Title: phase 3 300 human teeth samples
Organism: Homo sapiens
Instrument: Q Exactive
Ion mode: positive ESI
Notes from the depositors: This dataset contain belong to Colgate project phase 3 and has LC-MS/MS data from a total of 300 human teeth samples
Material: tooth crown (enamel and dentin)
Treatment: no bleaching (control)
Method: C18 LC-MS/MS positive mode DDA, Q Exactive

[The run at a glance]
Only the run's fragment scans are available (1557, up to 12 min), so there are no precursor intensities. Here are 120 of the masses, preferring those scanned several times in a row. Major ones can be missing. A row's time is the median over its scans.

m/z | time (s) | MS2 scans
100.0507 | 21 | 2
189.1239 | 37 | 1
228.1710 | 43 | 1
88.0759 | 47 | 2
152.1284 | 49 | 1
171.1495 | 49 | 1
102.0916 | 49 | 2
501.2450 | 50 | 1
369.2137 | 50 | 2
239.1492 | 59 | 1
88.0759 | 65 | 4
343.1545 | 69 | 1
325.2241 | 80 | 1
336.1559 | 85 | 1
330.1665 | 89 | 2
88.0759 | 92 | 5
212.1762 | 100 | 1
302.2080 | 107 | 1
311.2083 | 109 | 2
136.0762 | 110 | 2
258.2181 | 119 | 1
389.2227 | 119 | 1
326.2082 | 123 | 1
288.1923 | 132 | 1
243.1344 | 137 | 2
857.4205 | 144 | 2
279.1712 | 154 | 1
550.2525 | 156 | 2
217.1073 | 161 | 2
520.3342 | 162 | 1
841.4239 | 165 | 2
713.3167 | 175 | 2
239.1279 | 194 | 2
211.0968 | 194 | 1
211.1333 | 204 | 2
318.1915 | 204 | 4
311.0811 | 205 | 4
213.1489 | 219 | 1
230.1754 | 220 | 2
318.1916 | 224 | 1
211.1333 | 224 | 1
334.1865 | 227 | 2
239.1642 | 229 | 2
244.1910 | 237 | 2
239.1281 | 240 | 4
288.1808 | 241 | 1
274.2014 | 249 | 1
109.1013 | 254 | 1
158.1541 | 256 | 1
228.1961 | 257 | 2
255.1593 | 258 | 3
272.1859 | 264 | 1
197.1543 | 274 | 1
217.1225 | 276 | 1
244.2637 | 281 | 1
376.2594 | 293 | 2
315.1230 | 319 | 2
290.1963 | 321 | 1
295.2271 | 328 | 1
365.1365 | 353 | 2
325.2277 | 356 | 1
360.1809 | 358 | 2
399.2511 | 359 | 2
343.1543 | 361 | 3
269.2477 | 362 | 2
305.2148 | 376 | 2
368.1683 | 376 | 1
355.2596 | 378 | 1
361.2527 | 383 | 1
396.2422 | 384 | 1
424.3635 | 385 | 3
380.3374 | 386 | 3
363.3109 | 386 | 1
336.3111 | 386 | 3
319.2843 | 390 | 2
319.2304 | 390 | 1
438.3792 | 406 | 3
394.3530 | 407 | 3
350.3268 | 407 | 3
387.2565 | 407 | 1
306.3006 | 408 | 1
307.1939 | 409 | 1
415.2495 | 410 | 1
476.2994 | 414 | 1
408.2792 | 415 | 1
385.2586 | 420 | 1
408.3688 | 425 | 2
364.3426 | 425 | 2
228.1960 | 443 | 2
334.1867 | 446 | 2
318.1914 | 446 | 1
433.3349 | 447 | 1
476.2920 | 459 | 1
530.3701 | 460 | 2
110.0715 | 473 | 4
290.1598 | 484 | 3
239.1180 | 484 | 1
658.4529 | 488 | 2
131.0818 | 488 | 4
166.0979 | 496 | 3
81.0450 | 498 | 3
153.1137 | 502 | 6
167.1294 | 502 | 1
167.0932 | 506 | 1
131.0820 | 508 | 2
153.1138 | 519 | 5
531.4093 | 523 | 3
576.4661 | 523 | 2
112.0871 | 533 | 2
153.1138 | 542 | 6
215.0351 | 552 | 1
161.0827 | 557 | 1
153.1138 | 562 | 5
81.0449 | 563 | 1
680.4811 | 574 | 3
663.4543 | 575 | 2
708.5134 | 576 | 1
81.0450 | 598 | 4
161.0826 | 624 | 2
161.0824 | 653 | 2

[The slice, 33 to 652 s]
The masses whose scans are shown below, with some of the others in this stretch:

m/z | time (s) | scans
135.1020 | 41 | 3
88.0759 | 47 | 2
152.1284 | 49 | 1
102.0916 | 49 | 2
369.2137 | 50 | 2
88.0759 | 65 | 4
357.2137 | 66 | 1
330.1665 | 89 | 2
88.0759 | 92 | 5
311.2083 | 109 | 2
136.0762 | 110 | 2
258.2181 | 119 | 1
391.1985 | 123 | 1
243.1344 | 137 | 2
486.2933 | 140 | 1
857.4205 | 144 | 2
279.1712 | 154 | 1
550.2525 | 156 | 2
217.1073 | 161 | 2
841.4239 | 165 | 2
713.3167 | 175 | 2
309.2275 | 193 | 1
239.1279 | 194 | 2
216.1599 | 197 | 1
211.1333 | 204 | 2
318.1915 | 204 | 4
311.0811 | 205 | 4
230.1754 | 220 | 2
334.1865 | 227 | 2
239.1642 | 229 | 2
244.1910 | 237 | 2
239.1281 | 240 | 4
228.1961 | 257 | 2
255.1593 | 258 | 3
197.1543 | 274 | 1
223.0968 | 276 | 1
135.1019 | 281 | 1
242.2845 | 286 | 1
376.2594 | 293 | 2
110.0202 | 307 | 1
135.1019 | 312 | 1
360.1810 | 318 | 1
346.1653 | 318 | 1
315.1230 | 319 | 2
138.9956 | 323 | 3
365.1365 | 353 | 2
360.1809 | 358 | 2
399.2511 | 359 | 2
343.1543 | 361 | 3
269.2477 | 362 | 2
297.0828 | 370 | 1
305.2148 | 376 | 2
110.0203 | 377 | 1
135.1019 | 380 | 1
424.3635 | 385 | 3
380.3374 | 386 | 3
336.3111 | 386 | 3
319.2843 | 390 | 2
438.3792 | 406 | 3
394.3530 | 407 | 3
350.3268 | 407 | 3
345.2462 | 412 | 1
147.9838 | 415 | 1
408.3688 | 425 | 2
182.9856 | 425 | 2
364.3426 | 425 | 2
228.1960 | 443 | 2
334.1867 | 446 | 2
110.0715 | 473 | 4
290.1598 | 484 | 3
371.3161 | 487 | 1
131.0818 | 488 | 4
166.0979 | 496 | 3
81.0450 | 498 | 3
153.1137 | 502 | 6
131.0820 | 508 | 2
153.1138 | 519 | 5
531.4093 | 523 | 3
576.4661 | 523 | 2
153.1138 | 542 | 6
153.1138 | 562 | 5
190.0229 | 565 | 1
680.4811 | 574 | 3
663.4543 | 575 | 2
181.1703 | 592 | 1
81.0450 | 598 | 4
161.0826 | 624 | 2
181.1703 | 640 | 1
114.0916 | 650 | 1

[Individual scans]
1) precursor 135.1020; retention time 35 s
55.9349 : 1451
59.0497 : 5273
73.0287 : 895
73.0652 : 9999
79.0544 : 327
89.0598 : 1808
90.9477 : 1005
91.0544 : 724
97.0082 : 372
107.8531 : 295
C6H15O3+; most likely C6H14O3 as [M+H]+. No structure assigned. (p = 0.96). Class: Organooxygen compounds.
Annotated peaks:
89.0598 = C4H9O2+ (loss of C2H6O)
73.0652 = C4H9O+ (loss of C2H6O2)
73.0287 = C3H5O2+
59.0497 = C3H7O+ (loss of C3H8O2)

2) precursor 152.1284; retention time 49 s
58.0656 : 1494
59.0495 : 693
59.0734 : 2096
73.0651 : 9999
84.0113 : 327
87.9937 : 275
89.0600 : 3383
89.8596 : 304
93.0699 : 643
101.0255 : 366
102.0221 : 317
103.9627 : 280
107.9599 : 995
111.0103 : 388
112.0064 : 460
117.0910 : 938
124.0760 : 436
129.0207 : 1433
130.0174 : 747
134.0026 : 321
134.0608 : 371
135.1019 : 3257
Ion formula C6H18NO3+; adduct and structure open. (p = 1.00). Class: Organooxygen compounds.
Annotated peaks:
135.1019 = C6H15O3+ (loss of NH3)
117.0910 = C6H13O2+ (loss of H2O + NH3)
89.0600 = C4H9O2+
73.0651 = C4H9O+
59.0495 = C3H7O+

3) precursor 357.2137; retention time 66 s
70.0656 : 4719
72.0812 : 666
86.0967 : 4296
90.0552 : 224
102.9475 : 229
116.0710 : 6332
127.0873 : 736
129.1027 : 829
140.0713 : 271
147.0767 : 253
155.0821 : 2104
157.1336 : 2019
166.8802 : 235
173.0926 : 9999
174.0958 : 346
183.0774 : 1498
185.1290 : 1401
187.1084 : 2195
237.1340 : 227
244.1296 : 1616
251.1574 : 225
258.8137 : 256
C16H29N4O5+; most likely C16H28N4O5 as [M+H]+. No structure assigned. (p = 0.98). Class: Polypeptides.
Annotated peaks:
244.1296 = C10H18N3O4+
187.1084 = C8H15N2O3+
185.1290 = C9H17N2O2+
183.0774 = C8H11N2O3+
173.0926 = C7H13N2O3+
157.1336 = C8H17N2O+
155.0821 = C7H11N2O2+
129.1027 = C6H13N2O+
127.0873 = C6H11N2O+
116.0710 = C5H10NO2+
86.0967 = C5H12N+
72.0812 = C4H10N+
70.0656 = C4H8N+
Possible structures for C16H28N4O5 [M+H]+ (probability):
CC(C)CC(NC(=O)C(C)N)C(=O)NCC(=O)N1CCCC1C(=O)O (in silico) 10%
other 90%

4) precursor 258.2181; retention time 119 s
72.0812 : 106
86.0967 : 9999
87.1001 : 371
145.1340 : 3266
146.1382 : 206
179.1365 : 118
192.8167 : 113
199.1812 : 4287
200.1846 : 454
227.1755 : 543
C13H28N3O2+; most likely C13H27N3O2 as [M+H]+. No structure assigned. (p = 0.99).
Annotated peaks:
227.1755 = C12H23N2O2+ (loss of CH5N)
199.1812 = C11H23N2O+ (loss of C2H5NO)
145.1340 = C7H17N2O+
86.0967 = C5H12N+
Possible structures for C13H27N3O2 [M+H]+ (probability):
CNC(=O)C(CC(C)C)NC(=O)C(N)CC(C)C 10%
CNC(=O)C(NC(=O)C(N)CC(C)C)C(C)(C)C 4%
other 86%

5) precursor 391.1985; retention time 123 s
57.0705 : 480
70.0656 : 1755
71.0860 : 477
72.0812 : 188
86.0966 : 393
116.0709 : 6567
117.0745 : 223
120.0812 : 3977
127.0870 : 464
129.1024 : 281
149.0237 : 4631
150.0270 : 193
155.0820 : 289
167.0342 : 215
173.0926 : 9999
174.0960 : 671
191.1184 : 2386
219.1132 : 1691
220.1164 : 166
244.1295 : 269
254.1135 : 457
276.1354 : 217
C19H27N4O5+; most likely C19H26N4O5 as [M+H]+. No structure assigned. (p = 1.00). Class: Polypeptides.
Annotated peaks:
254.1135 = C11H16N3O4+
219.1132 = C12H15N2O2+
191.1184 = C11H15N2O+
173.0926 = C7H13N2O3+
149.0237 = C8H5O3+
127.0870 = C6H11N2O+
120.0812 = C8H10N+
116.0709 = C5H10NO2+
71.0860 = C5H11+
70.0656 = C4H8N+
57.0705 = C4H9+
Possible structures for C19H26N4O5 [M+H]+ (probability):
CC(NC(=O)C(N)Cc1ccccc1)C(=O)NCC(=O)N1CCCC1C(=O)O (in silico) 22%
other 78%

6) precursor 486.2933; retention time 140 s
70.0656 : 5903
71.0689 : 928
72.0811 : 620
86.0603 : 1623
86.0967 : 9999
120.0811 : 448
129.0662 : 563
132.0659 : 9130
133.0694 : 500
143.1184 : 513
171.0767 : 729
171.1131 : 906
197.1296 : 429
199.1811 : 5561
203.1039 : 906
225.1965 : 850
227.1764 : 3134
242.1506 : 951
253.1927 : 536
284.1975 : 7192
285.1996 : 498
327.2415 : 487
C22H40N5O7+; most likely C22H39N5O7 as [M+H]+. No structure assigned. (p = 0.99). Class: Polypeptides.
Annotated peaks:
284.1975 = C14H26N3O3+
253.1927 = C14H25N2O2+
242.1506 = C11H20N3O3+
227.1764 = C12H23N2O2+
225.1965 = C13H25N2O+
203.1039 = C8H15N2O4+
199.1811 = C11H23N2O+
197.1296 = C10H17N2O2+
171.1131 = C8H15N2O2+
171.0767 = C7H11N2O3+
143.1184 = C7H15N2O+
132.0659 = C5H10NO3+
129.0662 = C5H9N2O2+
120.0811 = C8H10N+
86.0967 = C5H12N+
86.0603 = C4H8NO+
72.0811 = C4H10N+
70.0656 = C4H8N+

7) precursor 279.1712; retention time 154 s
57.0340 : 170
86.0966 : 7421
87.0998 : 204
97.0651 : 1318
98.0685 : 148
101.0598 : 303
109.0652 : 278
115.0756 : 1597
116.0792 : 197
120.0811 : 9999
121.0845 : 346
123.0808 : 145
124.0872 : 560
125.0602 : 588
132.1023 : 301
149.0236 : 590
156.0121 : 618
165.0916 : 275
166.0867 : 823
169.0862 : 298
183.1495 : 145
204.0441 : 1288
C15H23N2O3+; most likely C15H22N2O3 as [M+H]+. No structure assigned. (p = 0.95). Class: Carboxylic acids and derivatives.
Annotated peaks:
166.0867 = C9H12NO2+
149.0236 = C8H5O3+
125.0602 = C7H9O2+
120.0811 = C8H10N+
115.0756 = C6H11O2+
97.0651 = C6H9O+
86.0966 = C5H12N+

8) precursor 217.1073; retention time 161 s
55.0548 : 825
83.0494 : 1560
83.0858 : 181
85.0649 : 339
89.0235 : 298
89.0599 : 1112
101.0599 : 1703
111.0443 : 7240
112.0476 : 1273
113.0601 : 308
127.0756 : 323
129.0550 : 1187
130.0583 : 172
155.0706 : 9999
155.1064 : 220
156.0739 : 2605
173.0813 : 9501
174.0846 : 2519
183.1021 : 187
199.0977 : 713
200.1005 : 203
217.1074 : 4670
Tentatively Lactone G (AA-DEG), O=C1CCCCC(=O)OCCOCCO1 (C10H16O5, [M+H]+). (p = 0.62).
Annotated peaks:
217.1074 = C10H17O5+ (precursor)
199.0977 = C10H15O4+ (loss of H2O)
173.0813 = C8H13O4+ (loss of C2H4O)
155.0706 = C8H11O3+ (loss of C2H6O2)
129.0550 = C6H9O3+ (loss of C4H8O2)
111.0443 = C6H7O2+
101.0599 = C5H9O2+
89.0599 = C4H9O2+
83.0494 = C5H7O+
55.0548 = C4H7+
Possible structures for C10H16O5 [M+H]+ (probability):
Lactone G (AA-DEG), O=C1CCCCC(=O)OCCOCCO1 62%
other 38%

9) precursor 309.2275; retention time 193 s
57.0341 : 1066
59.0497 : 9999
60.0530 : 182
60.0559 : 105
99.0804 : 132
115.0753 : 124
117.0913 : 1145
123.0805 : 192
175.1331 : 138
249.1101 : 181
C15H33O6+; most likely C15H32O6 as [M+H]+. No structure assigned. (p = 1.00). Class: Organooxygen compounds.
Annotated peaks:
117.0913 = C6H13O2+
59.0497 = C3H7O+
57.0341 = C3H5O+
Possible structures for C15H32O6 [M+H]+ (probability):
PPG (5), CC(O)COC(C)COC(C)COC(C)COC(C)CO 28%
CC(O)COCC(C)OC(C)COCC(C)OC(C)CO 8%
CC(O)COC(C)COCC(C)OCC(C)OCC(C)O 4%
OCCCOCCCOCCCOCCCOCCCO 3%
other 57%

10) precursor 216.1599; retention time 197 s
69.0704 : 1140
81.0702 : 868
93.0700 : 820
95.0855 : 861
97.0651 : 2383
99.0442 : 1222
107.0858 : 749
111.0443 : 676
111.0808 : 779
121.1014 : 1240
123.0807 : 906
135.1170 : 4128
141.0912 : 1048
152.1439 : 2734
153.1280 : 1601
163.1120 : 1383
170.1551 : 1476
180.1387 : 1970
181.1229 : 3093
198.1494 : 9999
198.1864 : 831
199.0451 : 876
C11H22NO3+; most likely C11H21NO3 as [M+H]+. No structure assigned. (p = 0.96).
Annotated peaks:
198.1494 = C11H20NO2+ (loss of H2O)
181.1229 = C11H17O2+ (loss of H2O + NH3)
180.1387 = C11H18NO+ (loss of 2 H2O)
170.1551 = C10H20NO+ (loss of CH2O2)
163.1120 = C11H15O+ (loss of 2 H2O + NH3)
153.1280 = C10H17O+ (loss of CH5NO2)
152.1439 = C10H18N+ (loss of CH2O2 + H2O)
141.0912 = C8H13O2+ (loss of C3H9NO)
135.1170 = C10H15+
123.0807 = C8H11O+
121.1014 = C9H13+
111.0808 = C7H11O+
111.0443 = C6H7O2+
107.0858 = C8H11+
99.0442 = C5H7O2+
97.0651 = C6H9O+
95.0855 = C7H11+
93.0700 = C7H9+
81.0702 = C6H9+
69.0704 = C5H9+
Possible structures for C11H21NO3 [M+H]+ (probability):
11-amino-11-oxoundecanoic acid, NC(=O)CCCCCCCCCC(=O)O (in silico) 19%
11-amino-2-oxoundecanoic acid, NCCCCCCCCCC(=O)C(=O)O 3%
other 78%

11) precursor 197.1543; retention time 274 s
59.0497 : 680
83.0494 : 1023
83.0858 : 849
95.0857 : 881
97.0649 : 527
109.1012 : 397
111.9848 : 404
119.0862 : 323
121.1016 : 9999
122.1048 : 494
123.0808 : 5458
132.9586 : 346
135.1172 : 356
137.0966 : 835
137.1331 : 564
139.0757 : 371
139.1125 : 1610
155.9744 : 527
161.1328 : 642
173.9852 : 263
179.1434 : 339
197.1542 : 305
C12H21O2+; most likely C12H20O2 as [M+H]+. No structure assigned. (p = 0.77).
Annotated peaks:
197.1542 = C12H21O2+ (precursor)
161.1328 = C12H17+ (loss of 2 H2O)
139.1125 = C9H15O+ (loss of C3H6O)
137.1331 = C10H17+ (loss of C2H4O2)
137.0966 = C9H13O+ (loss of C3H8O)
123.0808 = C8H11O+ (loss of C4H10O)
121.1016 = C9H13+ (loss of C3H8O2)
97.0649 = C6H9O+
95.0857 = C7H11+
83.0858 = C6H11+
83.0494 = C5H7O+
59.0497 = C3H7O+

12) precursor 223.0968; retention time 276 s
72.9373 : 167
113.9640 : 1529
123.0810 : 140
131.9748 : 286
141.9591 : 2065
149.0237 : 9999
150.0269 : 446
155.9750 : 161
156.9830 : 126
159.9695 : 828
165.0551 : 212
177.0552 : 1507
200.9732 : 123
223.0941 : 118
Best structure, with high confidence: Diethyl phthalate, CCOC(=O)c1ccccc1C(=O)OCC (C12H14O4, [M+H]+). (p = 0.93). Class: Benzene and substituted derivatives.
Annotated peaks:
177.0552 = C10H9O3+ (loss of C2H6O)
149.0237 = C8H5O3+ (loss of C4H10O)
Possible structures for C12H14O4 [M+H]+ (probability):
Diethyl phthalate, CCOC(=O)c1ccccc1C(=O)OCC 93%
other 7%

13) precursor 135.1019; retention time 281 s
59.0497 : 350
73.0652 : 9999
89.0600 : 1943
[M+H]+ of C6H14O3; a weak lead is 2-(2-Ethoxyethoxy)ethanol, CCOCCOCCO or something close to it. (p = 0.53). Class: Organooxygen compounds.
Annotated peaks:
89.0600 = C4H9O2+ (loss of C2H6O)
73.0652 = C4H9O+ (loss of C2H6O2)
Possible structures for C6H14O3 [M+H]+ (probability):
2-(2-Ethoxyethoxy)ethanol, CCOCCOCCO 48%
other 52%

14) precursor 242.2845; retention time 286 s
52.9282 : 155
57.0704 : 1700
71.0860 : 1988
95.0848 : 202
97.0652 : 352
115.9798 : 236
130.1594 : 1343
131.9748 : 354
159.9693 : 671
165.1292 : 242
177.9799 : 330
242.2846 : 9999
Ion formula C16H36N+; adduct and structure open. (p = 1.00). Class: Organonitrogen compounds.
Annotated peaks:
242.2846 = C16H36N+ (precursor)
130.1594 = C8H20N+
71.0860 = C5H11+
57.0704 = C4H9+

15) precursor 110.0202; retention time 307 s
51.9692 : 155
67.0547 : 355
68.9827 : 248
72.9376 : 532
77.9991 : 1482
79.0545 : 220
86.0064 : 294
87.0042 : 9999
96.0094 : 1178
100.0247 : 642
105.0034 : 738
Likely inorganic or metal-containing ion. (p = 0.92)

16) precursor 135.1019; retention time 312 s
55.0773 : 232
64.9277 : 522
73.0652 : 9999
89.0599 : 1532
Ion formula C6H15O3+; adduct and structure open. (p = 0.99).
Annotated peaks:
89.0599 = C4H9O2+ (loss of C2H6O)
73.0652 = C4H9O+ (loss of C2H6O2)
Possible structures for C6H14O3 [M+H]+ (probability):
2-(2-Ethoxyethoxy)ethanol, CCOCCOCCO 21%
other 79%

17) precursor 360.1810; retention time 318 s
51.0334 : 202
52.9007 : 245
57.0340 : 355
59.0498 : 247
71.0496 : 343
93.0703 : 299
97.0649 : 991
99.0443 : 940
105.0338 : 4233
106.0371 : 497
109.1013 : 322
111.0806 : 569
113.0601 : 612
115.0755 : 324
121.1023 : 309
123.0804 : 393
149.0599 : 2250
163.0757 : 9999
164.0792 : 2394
Ion formula C20H26NO5+; adduct and structure open. (p = 1.00). Class: Benzene and substituted derivatives.
Annotated peaks:
163.0757 = C10H11O2+
149.0599 = C9H9O2+
113.0601 = C6H9O2+
111.0806 = C7H11O+
105.0338 = C7H5O+
99.0443 = C5H7O2+
97.0649 = C6H9O+

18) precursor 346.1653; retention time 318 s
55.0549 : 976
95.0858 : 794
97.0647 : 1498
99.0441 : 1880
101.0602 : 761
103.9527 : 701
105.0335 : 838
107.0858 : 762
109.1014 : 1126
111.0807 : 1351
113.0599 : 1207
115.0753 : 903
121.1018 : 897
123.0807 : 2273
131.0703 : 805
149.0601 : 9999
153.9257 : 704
Ion formula C19H24NO5+; adduct and structure open. (p = 0.99).
Annotated peaks:
149.0601 = C9H9O2+
131.0703 = C6H11O3+
123.0807 = C8H11O+
121.1018 = C9H13+
115.0753 = C6H11O2+
113.0599 = C6H9O2+
111.0807 = C7H11O+
109.1014 = C8H13+
107.0858 = C8H11+
105.0335 = C7H5O+
101.0602 = C5H9O2+
99.0441 = C5H7O2+
97.0647 = C6H9O+
95.0858 = C7H11+
55.0549 = C4H7+

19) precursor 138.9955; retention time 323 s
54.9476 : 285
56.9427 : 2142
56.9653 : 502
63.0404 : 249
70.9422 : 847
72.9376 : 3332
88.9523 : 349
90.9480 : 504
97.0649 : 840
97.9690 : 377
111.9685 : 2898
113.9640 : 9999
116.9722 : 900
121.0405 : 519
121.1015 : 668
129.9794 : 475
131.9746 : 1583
Likely inorganic or metal-containing ion. (p = 0.80)

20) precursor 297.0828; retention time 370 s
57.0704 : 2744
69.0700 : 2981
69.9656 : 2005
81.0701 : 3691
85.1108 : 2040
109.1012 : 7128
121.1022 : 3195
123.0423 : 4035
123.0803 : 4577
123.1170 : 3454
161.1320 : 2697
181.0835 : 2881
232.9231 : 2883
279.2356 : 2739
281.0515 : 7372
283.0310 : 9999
Low-mass fragments fit 123.0803 C8H11O+, 81.0701 C6H9+, 69.0700 C5H9+, 57.0704 C4H9+. Formula: undetermined. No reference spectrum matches.

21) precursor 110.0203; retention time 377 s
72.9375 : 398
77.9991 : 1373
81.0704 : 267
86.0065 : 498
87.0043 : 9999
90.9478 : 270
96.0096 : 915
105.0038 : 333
Likely inorganic or metal-containing ion. (p = 0.92)

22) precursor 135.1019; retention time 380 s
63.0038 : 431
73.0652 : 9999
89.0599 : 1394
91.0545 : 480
[M+H]+ of C6H14O3; a weak lead is 2-(2-Ethoxyethoxy)ethanol, CCOCCOCCO or something close to it. (p = 0.52). Class: Organooxygen compounds.
Annotated peaks:
89.0599 = C4H9O2+ (loss of C2H6O)
73.0652 = C4H9O+ (loss of C2H6O2)
Possible structures for C6H14O3 [M+H]+ (probability):
2-(2-Ethoxyethoxy)ethanol, CCOCCOCCO 48%
other 52%

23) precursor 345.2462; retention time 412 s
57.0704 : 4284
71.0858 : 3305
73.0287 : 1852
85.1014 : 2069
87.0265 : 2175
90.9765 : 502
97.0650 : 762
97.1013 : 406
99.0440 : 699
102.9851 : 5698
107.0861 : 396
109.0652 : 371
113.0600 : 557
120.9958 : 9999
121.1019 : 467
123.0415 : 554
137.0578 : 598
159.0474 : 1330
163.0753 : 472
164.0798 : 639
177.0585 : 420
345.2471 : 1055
Ion formula probably C19H37O3S+. (p = 0.65).
Annotated peaks:
345.2471 = C19H37O3S+ (precursor)
177.0585 = C7H13O3S+
159.0474 = C7H11O2S+
121.1019 = C9H13+
120.9958 = C3H5O3S+
113.0600 = C6H9O2+
102.9851 = C3H3O2S+
99.0440 = C5H7O2+
97.1013 = C7H13+
97.0650 = C6H9O+
87.0265 = C4H7S+
85.1014 = C6H13+
73.0287 = C3H5O2+
71.0858 = C5H11+
57.0704 = C4H9+

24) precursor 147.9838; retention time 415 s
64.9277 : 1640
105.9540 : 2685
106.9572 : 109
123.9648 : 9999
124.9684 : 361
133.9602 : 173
Likely inorganic or metal-containing ion. (p = 0.80)

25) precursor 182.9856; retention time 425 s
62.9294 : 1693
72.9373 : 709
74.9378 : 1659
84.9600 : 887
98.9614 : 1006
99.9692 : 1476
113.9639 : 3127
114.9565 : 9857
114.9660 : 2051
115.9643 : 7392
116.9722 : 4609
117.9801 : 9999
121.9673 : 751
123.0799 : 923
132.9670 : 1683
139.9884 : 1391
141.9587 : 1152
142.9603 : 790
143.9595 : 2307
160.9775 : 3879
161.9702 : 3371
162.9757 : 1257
Likely inorganic or metal-containing ion. (p = 0.80)

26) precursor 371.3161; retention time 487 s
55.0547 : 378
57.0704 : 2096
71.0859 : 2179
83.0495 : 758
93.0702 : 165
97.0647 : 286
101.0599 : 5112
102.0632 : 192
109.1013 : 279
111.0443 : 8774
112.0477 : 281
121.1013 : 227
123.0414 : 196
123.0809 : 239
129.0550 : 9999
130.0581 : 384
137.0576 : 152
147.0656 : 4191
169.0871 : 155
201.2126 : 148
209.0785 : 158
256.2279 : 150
C22H42O4, seen as [M+H]+. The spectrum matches Di(2-ethylhexyl) adipate, CCCCC(CC)COC(=O)CCCCC(=O)OCC(CC)CCCC (MSI level 2). Compound class: Lipids and lipid-like molecules / Fatty Acyls.
Annotated peaks:
147.0656 = C6H11O4+
129.0550 = C6H9O3+
111.0443 = C6H7O2+
101.0599 = C5H9O2+
83.0495 = C5H7O+
71.0859 = C5H11+
57.0704 = C4H9+
55.0547 = C4H7+

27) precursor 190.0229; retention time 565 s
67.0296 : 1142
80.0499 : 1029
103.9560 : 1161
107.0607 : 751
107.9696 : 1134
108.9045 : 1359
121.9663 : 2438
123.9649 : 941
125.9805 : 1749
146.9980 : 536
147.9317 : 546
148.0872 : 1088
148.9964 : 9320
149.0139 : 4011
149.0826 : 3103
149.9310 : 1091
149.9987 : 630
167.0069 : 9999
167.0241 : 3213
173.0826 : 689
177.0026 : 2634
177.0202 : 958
Low-mass fragments fit 67.0296 C3H3N2+. Formula: undetermined. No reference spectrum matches.

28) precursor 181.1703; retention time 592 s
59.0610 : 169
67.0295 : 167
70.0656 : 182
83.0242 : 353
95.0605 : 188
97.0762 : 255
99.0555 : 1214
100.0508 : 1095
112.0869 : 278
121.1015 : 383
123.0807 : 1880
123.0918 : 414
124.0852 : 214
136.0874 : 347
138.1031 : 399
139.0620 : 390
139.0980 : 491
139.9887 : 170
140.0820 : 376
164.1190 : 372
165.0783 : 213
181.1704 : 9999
Low-mass fragments fit 123.0918 C7H11N2+, 121.1015 C9H13+, 97.0762 C5H9N2+, 95.0605 C5H7N2+, 70.0656 C4H8N+, 67.0295 C3H3N2+. Formula: undetermined. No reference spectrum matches.

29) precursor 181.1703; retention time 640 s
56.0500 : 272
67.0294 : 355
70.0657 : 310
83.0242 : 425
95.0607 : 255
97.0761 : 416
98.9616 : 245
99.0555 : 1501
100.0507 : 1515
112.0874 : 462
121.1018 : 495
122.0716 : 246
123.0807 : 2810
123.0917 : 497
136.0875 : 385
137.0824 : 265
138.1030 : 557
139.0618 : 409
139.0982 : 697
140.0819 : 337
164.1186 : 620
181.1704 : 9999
Low-mass fragments fit 123.0917 C7H11N2+, 121.1018 C9H13+, 97.0761 C5H9N2+, 95.0607 C5H7N2+, 70.0657 C4H8N+, 67.0294 C3H3N2+, 56.0500 C3H6N+. Formula: undetermined. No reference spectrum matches.

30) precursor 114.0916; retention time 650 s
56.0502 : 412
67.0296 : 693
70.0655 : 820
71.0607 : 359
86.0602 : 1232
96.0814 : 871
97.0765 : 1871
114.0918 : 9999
C6H12NO+; most likely C6H11NO as [M+H]+. No structure assigned. (p = 0.86).
Annotated peaks:
114.0918 = C6H12NO+ (precursor)
96.0814 = C6H10N+ (loss of H2O)
86.0602 = C4H8NO+ (loss of C2H4)
70.0655 = C4H8N+ (loss of C2H4O)
56.0502 = C3H6N+ (loss of C3H6O)

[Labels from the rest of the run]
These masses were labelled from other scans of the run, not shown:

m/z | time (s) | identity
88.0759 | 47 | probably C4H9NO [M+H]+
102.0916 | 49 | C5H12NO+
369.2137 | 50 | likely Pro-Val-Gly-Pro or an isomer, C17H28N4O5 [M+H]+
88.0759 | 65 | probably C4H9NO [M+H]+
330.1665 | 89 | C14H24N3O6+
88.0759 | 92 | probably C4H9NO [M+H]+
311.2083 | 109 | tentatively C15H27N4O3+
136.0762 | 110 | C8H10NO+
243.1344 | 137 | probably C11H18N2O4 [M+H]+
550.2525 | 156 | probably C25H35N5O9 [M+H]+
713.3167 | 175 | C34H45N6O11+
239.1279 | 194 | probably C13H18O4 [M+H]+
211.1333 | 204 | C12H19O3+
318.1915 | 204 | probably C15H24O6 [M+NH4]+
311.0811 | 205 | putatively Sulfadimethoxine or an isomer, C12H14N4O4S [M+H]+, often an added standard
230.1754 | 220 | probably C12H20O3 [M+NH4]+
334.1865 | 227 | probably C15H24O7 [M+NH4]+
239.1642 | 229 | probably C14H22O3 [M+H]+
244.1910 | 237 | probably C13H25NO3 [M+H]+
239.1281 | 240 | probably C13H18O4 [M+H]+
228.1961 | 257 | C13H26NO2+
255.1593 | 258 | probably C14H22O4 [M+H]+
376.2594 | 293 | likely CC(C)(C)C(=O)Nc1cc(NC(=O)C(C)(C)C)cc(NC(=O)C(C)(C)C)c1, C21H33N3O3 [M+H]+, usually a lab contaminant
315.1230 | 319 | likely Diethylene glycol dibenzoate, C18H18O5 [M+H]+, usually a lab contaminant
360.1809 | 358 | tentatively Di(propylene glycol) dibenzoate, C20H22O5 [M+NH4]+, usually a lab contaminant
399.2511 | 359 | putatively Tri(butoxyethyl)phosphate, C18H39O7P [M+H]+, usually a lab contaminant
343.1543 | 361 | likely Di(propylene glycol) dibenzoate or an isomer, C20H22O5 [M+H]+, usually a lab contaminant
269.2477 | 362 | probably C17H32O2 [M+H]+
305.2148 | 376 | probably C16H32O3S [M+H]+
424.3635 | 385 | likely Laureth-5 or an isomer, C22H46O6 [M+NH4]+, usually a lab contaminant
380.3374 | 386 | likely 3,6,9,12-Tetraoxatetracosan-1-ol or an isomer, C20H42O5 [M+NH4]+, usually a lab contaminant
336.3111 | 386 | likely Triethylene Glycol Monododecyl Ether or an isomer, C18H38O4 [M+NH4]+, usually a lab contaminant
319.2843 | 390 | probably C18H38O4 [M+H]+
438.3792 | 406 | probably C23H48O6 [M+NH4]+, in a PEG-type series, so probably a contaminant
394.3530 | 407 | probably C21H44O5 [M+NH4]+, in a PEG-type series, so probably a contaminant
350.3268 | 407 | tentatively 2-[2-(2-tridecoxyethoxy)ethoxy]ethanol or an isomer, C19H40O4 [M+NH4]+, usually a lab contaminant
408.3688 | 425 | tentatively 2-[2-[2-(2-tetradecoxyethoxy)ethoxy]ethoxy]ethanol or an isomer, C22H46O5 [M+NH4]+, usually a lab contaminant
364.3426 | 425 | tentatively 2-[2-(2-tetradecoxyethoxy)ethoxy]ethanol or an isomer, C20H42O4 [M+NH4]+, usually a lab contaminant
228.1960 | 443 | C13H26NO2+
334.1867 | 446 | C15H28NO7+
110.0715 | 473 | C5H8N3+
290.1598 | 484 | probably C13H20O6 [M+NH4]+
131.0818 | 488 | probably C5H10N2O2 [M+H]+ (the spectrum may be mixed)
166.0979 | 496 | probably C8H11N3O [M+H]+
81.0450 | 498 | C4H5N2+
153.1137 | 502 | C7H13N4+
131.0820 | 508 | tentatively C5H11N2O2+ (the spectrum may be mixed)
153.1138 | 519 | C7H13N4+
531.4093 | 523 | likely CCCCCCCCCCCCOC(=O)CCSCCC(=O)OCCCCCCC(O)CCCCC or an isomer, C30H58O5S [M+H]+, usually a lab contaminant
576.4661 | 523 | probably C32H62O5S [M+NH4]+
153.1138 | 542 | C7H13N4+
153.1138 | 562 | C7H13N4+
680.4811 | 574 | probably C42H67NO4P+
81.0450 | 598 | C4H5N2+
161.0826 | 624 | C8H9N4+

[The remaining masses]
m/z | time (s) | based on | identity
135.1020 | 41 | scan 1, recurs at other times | probably C6H14O3 [M+H]+ (perhaps background, or a peak's tail)
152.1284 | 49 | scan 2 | C6H18NO3+
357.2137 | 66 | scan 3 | probably C16H28N4O5 [M+H]+
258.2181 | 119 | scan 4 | probably C13H27N3O2 [M+H]+
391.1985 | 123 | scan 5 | probably C19H26N4O5 [M+H]+
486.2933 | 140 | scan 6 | probably C22H39N5O7 [M+H]+
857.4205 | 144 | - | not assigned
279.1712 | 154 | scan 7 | probably C15H22N2O3 [M+H]+
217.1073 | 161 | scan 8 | tentatively Lactone G (AA-DEG), C10H16O5 [M+H]+, usually a lab contaminant
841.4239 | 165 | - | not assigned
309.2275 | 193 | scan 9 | probably C15H32O6 [M+H]+
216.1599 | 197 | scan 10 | probably C11H21NO3 [M+H]+
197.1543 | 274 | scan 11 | probably C12H20O2 [M+H]+
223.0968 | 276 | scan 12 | Diethyl phthalate, C12H14O4 [M+H]+, usually a lab contaminant
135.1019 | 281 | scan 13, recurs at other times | tentatively 2-(2-Ethoxyethoxy)ethanol or an isomer, C6H14O3 [M+H]+, usually a lab contaminant (perhaps background, or a peak's tail)
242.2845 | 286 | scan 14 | C16H36N+
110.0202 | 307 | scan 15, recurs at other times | probably an inorganic or metal-containing ion (perhaps background, or a peak's tail)
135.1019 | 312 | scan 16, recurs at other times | C6H15O3+ (perhaps background, or a peak's tail)
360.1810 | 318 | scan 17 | C20H26NO5+
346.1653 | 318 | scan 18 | C19H24NO5+
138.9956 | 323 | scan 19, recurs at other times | probably an inorganic or metal-containing ion (perhaps background, or a peak's tail)
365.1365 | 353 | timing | probably [M+Na]+ of the molecule that gives 360.1809 (tentatively Di(propylene glycol) dibenzoate), usually a lab contaminant
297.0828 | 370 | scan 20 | not assigned
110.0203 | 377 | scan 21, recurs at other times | probably an inorganic or metal-containing ion (perhaps background, or a peak's tail)
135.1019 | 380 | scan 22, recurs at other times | tentatively 2-(2-Ethoxyethoxy)ethanol or an isomer, C6H14O3 [M+H]+, usually a lab contaminant (perhaps background, or a peak's tail)
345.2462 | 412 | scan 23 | tentatively C19H37O3S+
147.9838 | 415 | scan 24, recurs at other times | probably an inorganic or metal-containing ion (perhaps background, or a peak's tail)
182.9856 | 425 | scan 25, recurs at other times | probably an inorganic or metal-containing ion (perhaps background, or a peak's tail)
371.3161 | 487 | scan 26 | putatively Di(2-ethylhexyl) adipate, C22H42O4 [M+H]+, usually a lab contaminant
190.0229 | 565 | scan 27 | not assigned
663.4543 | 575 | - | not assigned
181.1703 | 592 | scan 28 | not assigned
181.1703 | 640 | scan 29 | not assigned
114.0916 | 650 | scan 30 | probably C6H11NO [M+H]+

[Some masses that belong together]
- At 358 s, 2 masses probably come from one molecule, tentatively Di(propylene glycol) dibenzoate (C20H22O5), usually a lab contaminant: 360.1809 [M+NH4]+ and 365.1365 [M+Na]+.